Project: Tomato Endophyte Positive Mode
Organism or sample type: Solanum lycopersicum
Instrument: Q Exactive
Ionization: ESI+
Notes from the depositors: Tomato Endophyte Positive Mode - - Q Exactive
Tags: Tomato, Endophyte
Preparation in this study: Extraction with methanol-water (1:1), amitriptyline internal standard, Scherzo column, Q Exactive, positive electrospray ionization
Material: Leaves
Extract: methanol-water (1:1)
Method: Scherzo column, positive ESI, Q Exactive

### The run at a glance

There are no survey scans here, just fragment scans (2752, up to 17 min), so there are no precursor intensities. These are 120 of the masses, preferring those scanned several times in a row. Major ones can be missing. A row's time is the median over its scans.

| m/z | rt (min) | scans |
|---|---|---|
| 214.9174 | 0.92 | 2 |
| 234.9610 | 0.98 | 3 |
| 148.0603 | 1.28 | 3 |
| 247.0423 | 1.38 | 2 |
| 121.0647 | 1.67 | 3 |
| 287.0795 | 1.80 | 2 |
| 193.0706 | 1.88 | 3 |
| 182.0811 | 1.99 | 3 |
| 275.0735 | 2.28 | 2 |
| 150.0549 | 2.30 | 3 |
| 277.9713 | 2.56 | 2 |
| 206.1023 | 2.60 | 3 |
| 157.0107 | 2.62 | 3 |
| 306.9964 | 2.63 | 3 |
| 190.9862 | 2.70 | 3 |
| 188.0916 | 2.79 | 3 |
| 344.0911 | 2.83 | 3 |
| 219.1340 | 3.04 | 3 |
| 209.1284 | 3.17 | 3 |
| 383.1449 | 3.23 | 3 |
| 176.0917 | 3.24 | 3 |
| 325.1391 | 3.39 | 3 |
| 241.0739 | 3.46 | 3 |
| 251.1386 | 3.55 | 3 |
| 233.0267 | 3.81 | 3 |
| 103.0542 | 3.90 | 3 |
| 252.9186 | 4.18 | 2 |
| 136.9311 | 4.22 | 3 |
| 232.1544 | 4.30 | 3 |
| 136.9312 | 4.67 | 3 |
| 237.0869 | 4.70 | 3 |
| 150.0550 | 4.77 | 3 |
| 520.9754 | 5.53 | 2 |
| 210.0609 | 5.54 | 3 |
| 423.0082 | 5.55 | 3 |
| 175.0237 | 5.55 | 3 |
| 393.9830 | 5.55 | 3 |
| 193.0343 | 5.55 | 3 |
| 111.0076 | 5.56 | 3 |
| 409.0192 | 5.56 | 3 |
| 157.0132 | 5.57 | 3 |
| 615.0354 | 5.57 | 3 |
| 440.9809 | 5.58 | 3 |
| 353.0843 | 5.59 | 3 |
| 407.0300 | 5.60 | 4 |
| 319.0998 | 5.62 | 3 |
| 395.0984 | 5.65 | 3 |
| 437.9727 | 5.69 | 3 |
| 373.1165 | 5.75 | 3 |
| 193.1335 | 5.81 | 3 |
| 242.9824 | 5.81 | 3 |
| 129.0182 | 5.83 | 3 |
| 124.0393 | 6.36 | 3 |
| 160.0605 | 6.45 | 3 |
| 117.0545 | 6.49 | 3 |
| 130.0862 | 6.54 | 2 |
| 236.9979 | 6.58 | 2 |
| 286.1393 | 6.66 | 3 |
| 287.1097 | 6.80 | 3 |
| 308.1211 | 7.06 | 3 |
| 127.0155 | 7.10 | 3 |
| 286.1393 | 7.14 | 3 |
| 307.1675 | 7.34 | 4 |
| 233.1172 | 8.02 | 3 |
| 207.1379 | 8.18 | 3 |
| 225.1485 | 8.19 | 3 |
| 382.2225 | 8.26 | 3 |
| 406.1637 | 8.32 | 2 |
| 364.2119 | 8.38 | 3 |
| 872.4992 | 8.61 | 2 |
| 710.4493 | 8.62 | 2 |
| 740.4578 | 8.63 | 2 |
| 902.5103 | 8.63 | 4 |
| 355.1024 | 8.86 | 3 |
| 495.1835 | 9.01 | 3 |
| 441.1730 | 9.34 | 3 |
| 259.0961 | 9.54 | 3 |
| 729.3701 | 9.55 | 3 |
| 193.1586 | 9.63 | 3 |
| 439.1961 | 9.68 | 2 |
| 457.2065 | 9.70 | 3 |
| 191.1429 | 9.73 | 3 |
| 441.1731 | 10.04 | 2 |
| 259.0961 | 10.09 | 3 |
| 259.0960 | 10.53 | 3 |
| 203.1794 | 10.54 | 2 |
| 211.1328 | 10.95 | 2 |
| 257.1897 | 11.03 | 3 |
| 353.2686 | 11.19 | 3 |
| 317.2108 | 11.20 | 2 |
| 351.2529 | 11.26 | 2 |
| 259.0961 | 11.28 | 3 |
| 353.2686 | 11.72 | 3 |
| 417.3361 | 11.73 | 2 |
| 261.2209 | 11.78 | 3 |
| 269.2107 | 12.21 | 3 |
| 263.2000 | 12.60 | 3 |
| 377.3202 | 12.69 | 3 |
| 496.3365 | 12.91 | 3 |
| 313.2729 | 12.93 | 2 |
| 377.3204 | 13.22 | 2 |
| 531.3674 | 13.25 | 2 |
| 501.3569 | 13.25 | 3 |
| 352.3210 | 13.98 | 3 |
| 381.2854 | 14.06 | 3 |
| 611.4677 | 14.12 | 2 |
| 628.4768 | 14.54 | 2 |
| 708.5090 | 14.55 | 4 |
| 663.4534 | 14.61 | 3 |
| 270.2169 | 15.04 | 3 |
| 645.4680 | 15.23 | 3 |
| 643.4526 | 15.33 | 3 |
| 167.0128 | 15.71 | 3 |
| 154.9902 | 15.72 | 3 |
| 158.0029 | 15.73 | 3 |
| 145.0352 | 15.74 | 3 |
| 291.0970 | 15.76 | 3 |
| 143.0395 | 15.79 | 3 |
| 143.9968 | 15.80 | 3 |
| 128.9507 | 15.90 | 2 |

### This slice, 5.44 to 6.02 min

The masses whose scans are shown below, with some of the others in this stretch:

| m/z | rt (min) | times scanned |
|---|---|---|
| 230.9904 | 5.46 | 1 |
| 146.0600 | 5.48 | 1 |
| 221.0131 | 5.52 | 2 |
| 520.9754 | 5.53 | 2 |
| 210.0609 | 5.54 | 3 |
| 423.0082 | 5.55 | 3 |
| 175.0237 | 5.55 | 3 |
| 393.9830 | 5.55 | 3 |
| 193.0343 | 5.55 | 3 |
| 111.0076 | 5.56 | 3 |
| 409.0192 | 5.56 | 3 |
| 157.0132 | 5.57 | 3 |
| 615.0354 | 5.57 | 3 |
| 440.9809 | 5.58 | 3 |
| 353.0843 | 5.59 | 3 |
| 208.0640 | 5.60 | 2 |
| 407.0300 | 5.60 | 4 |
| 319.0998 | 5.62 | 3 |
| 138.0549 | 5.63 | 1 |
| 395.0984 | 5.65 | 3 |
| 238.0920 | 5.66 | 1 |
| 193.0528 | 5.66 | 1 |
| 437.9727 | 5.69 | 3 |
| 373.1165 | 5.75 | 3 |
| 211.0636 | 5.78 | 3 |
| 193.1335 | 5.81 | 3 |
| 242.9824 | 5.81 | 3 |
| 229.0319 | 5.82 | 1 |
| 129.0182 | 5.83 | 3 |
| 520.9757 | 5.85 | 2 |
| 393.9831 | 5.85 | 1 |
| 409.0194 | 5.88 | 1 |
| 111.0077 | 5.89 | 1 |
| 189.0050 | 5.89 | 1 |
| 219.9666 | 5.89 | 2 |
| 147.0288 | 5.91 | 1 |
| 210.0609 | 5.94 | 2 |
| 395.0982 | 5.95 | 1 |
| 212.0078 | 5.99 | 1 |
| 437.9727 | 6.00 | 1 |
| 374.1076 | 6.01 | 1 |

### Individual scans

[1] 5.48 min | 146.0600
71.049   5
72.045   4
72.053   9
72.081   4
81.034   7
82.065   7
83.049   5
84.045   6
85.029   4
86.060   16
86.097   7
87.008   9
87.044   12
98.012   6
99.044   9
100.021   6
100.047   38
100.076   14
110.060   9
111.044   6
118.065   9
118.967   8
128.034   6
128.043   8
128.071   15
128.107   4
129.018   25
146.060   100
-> Best ion formula, uncertain: C9H8NO+. May be an in-source fragment.

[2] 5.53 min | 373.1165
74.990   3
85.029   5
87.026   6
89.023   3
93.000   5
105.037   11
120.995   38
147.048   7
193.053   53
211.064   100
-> Likely formula C13H24O10S ([M+H]+, ion C13H25O10S+). Estimated probability 0.82.
Fragment ions: 85.029 = C4H5O2+ | 87.026 = C4H7S+ | 93.000 = C2H5O2S+ | 105.037 = C4H9OS+ | 120.995 = C3H5O3S+ | 147.048 = C6H11O2S+ | 193.053 = C7H13O4S+ | 211.064 = C7H15O5S+

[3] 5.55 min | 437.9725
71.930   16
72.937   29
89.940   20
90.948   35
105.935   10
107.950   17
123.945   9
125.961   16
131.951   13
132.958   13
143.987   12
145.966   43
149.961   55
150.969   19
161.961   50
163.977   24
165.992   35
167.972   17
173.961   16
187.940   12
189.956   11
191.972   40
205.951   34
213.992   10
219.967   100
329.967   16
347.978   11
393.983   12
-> Likely inorganic or metal-containing ion. Estimated probability 0.80.

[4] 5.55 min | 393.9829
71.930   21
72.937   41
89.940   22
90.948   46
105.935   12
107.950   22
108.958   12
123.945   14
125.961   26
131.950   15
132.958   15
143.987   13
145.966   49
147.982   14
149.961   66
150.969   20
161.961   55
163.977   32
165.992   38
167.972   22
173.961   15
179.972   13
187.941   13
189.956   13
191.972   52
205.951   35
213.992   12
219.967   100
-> Likely inorganic or metal-containing ion. Estimated probability 0.80.

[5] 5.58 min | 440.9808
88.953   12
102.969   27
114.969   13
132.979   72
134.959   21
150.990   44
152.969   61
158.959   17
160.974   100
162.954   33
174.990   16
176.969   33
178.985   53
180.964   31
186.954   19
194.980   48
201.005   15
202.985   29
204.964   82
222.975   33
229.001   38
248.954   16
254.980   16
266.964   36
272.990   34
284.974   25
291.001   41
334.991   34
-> Likely inorganic or metal-containing ion. Estimated probability 0.80.

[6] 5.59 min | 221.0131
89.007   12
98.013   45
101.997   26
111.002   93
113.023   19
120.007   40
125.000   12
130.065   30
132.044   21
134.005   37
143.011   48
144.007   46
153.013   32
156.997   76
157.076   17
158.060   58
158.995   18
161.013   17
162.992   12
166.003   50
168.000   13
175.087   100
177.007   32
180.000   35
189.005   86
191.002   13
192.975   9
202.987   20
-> Probably not a sample metabolite as such: calcium adduct ion, CaC6H12NO3Cl+. Estimated probability 0.60.

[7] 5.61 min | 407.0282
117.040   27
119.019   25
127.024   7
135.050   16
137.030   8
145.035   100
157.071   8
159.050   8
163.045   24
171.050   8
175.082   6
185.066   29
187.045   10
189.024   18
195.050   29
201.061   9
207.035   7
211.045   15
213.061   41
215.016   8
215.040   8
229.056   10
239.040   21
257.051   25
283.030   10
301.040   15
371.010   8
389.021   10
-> No formula scored well. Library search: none.

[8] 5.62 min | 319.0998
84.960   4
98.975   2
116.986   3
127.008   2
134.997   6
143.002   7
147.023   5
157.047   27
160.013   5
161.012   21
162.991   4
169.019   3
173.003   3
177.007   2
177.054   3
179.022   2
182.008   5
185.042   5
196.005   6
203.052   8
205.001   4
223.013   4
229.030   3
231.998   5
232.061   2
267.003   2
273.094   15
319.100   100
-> Likely formula C11H20O9 ([M+Na]+, ion C11H20NaO9+).

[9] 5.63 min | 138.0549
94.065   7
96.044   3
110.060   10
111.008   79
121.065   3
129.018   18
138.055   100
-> Ion formula C7H8NO2+; adduct and structure open.

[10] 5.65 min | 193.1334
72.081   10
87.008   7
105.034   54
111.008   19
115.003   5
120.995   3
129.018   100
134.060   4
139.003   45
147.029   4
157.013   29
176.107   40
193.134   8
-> Ion formula C11H17N2O+; adduct and structure open. Much of the strong signal is not assigned to this ion.

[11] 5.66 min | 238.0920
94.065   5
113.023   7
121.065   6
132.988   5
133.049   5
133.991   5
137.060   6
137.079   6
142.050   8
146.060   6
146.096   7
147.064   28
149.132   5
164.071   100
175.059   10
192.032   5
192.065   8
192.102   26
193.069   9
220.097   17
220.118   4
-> Best ion formula, uncertain: C8H16NO7+. This ion alone may not settle the call. Much of the strong signal is not assigned to this ion.

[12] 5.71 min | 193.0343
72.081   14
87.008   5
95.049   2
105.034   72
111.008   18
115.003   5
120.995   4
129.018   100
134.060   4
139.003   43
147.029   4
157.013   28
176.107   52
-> Likely Citric acid, O=C(O)CC(O)(CC(=O)O)C(=O)O (C6H8O7, [M+H]+). Estimated probability 0.87.
Fragment ions: 87.008 = C3H3O3+ | 111.008 = C5H3O3+ | 115.003 = C4H3O4+ (C2H6O3 lost) | 129.018 = C5H5O4+ (CH2O2 + H2O lost) | 157.013 = C6H5O5+ (2 H2O lost)
Structure candidates for C6H8O7 [M+H]+, most likely first: Citric acid, O=C(O)CC(O)(CC(=O)O)C(=O)O 87% | none of these 13%

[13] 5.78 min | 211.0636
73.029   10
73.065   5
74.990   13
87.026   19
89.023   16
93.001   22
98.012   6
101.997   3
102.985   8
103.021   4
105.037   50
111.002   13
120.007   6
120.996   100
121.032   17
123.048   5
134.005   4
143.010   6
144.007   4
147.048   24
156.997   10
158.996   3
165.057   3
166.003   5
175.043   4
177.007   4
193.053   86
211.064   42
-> Likely formula C7H14O5S ([M+H]+, ion C7H15O5S+). Estimated probability 0.89.
Fragment ions: 73.029 = C3H5O2+ | 73.065 = C4H9O+ | 74.990 = C2H3OS+ | 87.026 = C4H7S+ | 89.023 = C3H5O3+ | 93.001 = C2H5O2S+ | 102.985 = C3H3O2S+ | 103.021 = C4H7OS+ | 105.037 = C4H9OS+ | 120.996 = C3H5O3S+ (C4H10O2 lost) | 121.032 = C4H9O2S+ (C3H6O3 lost) | 123.048 = C4H11O2S+ (C3H4O3 lost) | 147.048 = C6H11O2S+ (CH2O2 + H2O lost) | 175.043 = C7H11O3S+ (2 H2O lost) | 193.053 = C7H13O4S+ (H2O lost) | 211.064 = C7H15O5S+ (precursor)

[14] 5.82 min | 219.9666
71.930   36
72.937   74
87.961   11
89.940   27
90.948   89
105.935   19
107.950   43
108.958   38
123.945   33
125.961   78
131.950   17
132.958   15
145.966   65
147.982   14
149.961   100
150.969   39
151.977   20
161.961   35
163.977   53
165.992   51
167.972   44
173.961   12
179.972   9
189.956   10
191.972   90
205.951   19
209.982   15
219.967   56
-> Likely inorganic or metal-containing ion. Estimated probability 0.80.

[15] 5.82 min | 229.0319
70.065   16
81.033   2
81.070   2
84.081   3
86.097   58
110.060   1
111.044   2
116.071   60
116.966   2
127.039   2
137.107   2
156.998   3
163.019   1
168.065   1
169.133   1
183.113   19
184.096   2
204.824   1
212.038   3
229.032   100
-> No formula scored well. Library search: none.

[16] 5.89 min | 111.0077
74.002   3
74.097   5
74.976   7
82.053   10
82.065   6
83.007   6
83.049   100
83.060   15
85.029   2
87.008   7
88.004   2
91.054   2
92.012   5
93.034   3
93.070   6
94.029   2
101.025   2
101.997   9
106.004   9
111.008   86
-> Ion formula C5H3O3+; adduct and structure open. May be an in-source fragment.

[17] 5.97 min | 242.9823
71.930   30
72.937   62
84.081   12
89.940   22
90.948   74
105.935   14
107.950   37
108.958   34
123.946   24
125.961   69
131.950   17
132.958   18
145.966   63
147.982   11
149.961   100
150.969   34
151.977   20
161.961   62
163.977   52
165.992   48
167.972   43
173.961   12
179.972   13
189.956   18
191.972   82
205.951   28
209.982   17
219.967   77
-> Likely inorganic or metal-containing ion. Estimated probability 0.80.

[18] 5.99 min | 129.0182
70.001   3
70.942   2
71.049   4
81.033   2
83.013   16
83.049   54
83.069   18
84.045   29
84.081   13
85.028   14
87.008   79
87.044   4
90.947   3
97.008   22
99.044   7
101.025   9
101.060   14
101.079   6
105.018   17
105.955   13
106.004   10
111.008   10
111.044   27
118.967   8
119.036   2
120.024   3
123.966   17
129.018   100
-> Losses from the precursor: H2O to 111.008, C2H2O to 87.008, CO2 to 85.028, CH2O2 to 83.013. Small ions: 111.008 C5H3O3+, 87.008 C3H3O3+, 85.028 C4H5O2+, 83.013 C4H3O2+. No formula scored well. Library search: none.

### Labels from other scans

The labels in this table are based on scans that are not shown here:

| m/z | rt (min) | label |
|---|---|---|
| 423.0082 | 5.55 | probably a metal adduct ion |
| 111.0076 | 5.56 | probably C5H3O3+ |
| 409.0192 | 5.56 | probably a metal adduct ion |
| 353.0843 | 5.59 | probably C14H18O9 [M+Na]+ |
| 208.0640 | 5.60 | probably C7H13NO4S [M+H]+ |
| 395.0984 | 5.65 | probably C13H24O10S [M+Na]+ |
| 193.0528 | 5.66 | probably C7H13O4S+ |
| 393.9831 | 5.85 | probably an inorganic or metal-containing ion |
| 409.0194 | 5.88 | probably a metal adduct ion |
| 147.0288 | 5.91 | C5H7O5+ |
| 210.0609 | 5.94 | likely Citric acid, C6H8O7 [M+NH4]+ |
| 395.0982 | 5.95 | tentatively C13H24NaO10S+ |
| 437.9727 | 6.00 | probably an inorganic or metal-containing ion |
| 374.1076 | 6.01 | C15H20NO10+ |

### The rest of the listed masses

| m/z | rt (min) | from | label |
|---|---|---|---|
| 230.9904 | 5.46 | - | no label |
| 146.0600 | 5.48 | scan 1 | tentatively C9H8NO+ |
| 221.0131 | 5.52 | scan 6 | probably a calcium adduct ion |
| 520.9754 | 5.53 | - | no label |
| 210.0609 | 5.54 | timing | probably [M+NH4]+ of the molecule that gives 193.0343 (likely Citric acid) |
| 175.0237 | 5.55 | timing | probably [M+H-H2O]+ of the molecule that gives 193.0343 (likely Citric acid) |
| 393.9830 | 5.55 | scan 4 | probably an inorganic or metal-containing ion |
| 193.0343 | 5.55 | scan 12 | likely Citric acid, C6H8O7 [M+H]+ |
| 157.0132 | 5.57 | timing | probably [M+H-2H2O]+ of the molecule that gives 193.0343 (likely Citric acid) |
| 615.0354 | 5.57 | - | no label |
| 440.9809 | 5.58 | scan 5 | probably an inorganic or metal-containing ion |
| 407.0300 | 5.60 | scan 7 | no label |
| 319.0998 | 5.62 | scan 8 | probably C11H20O9 [M+Na]+ |
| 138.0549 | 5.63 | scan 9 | probably C7H8NO2+ |
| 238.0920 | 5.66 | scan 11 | tentatively C8H16NO7+ (the spectrum may be mixed) |
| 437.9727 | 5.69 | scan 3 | probably an inorganic or metal-containing ion |
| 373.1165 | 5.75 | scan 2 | probably C13H24O10S [M+H]+ |
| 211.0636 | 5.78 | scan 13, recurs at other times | probably C7H14O5S [M+H]+ (perhaps background, or a peak's tail) |
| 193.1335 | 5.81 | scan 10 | probably C11H17N2O+ (the spectrum may be mixed) |
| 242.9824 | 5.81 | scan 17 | probably an inorganic or metal-containing ion |
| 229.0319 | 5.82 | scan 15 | no label |
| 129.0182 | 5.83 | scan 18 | no label |
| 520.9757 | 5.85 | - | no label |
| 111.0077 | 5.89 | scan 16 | probably C5H3O3+ |
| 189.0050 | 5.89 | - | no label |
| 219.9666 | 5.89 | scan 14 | probably an inorganic or metal-containing ion |
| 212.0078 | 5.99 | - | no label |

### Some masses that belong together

- At 5.55 min, 4 masses probably come from one molecule, likely Citric acid (C6H8O7): 193.0343 [M+H]+, 210.0609 [M+NH4]+, 175.0237 [M+H-H2O]+ and 157.0132 [M+H-2H2O]+.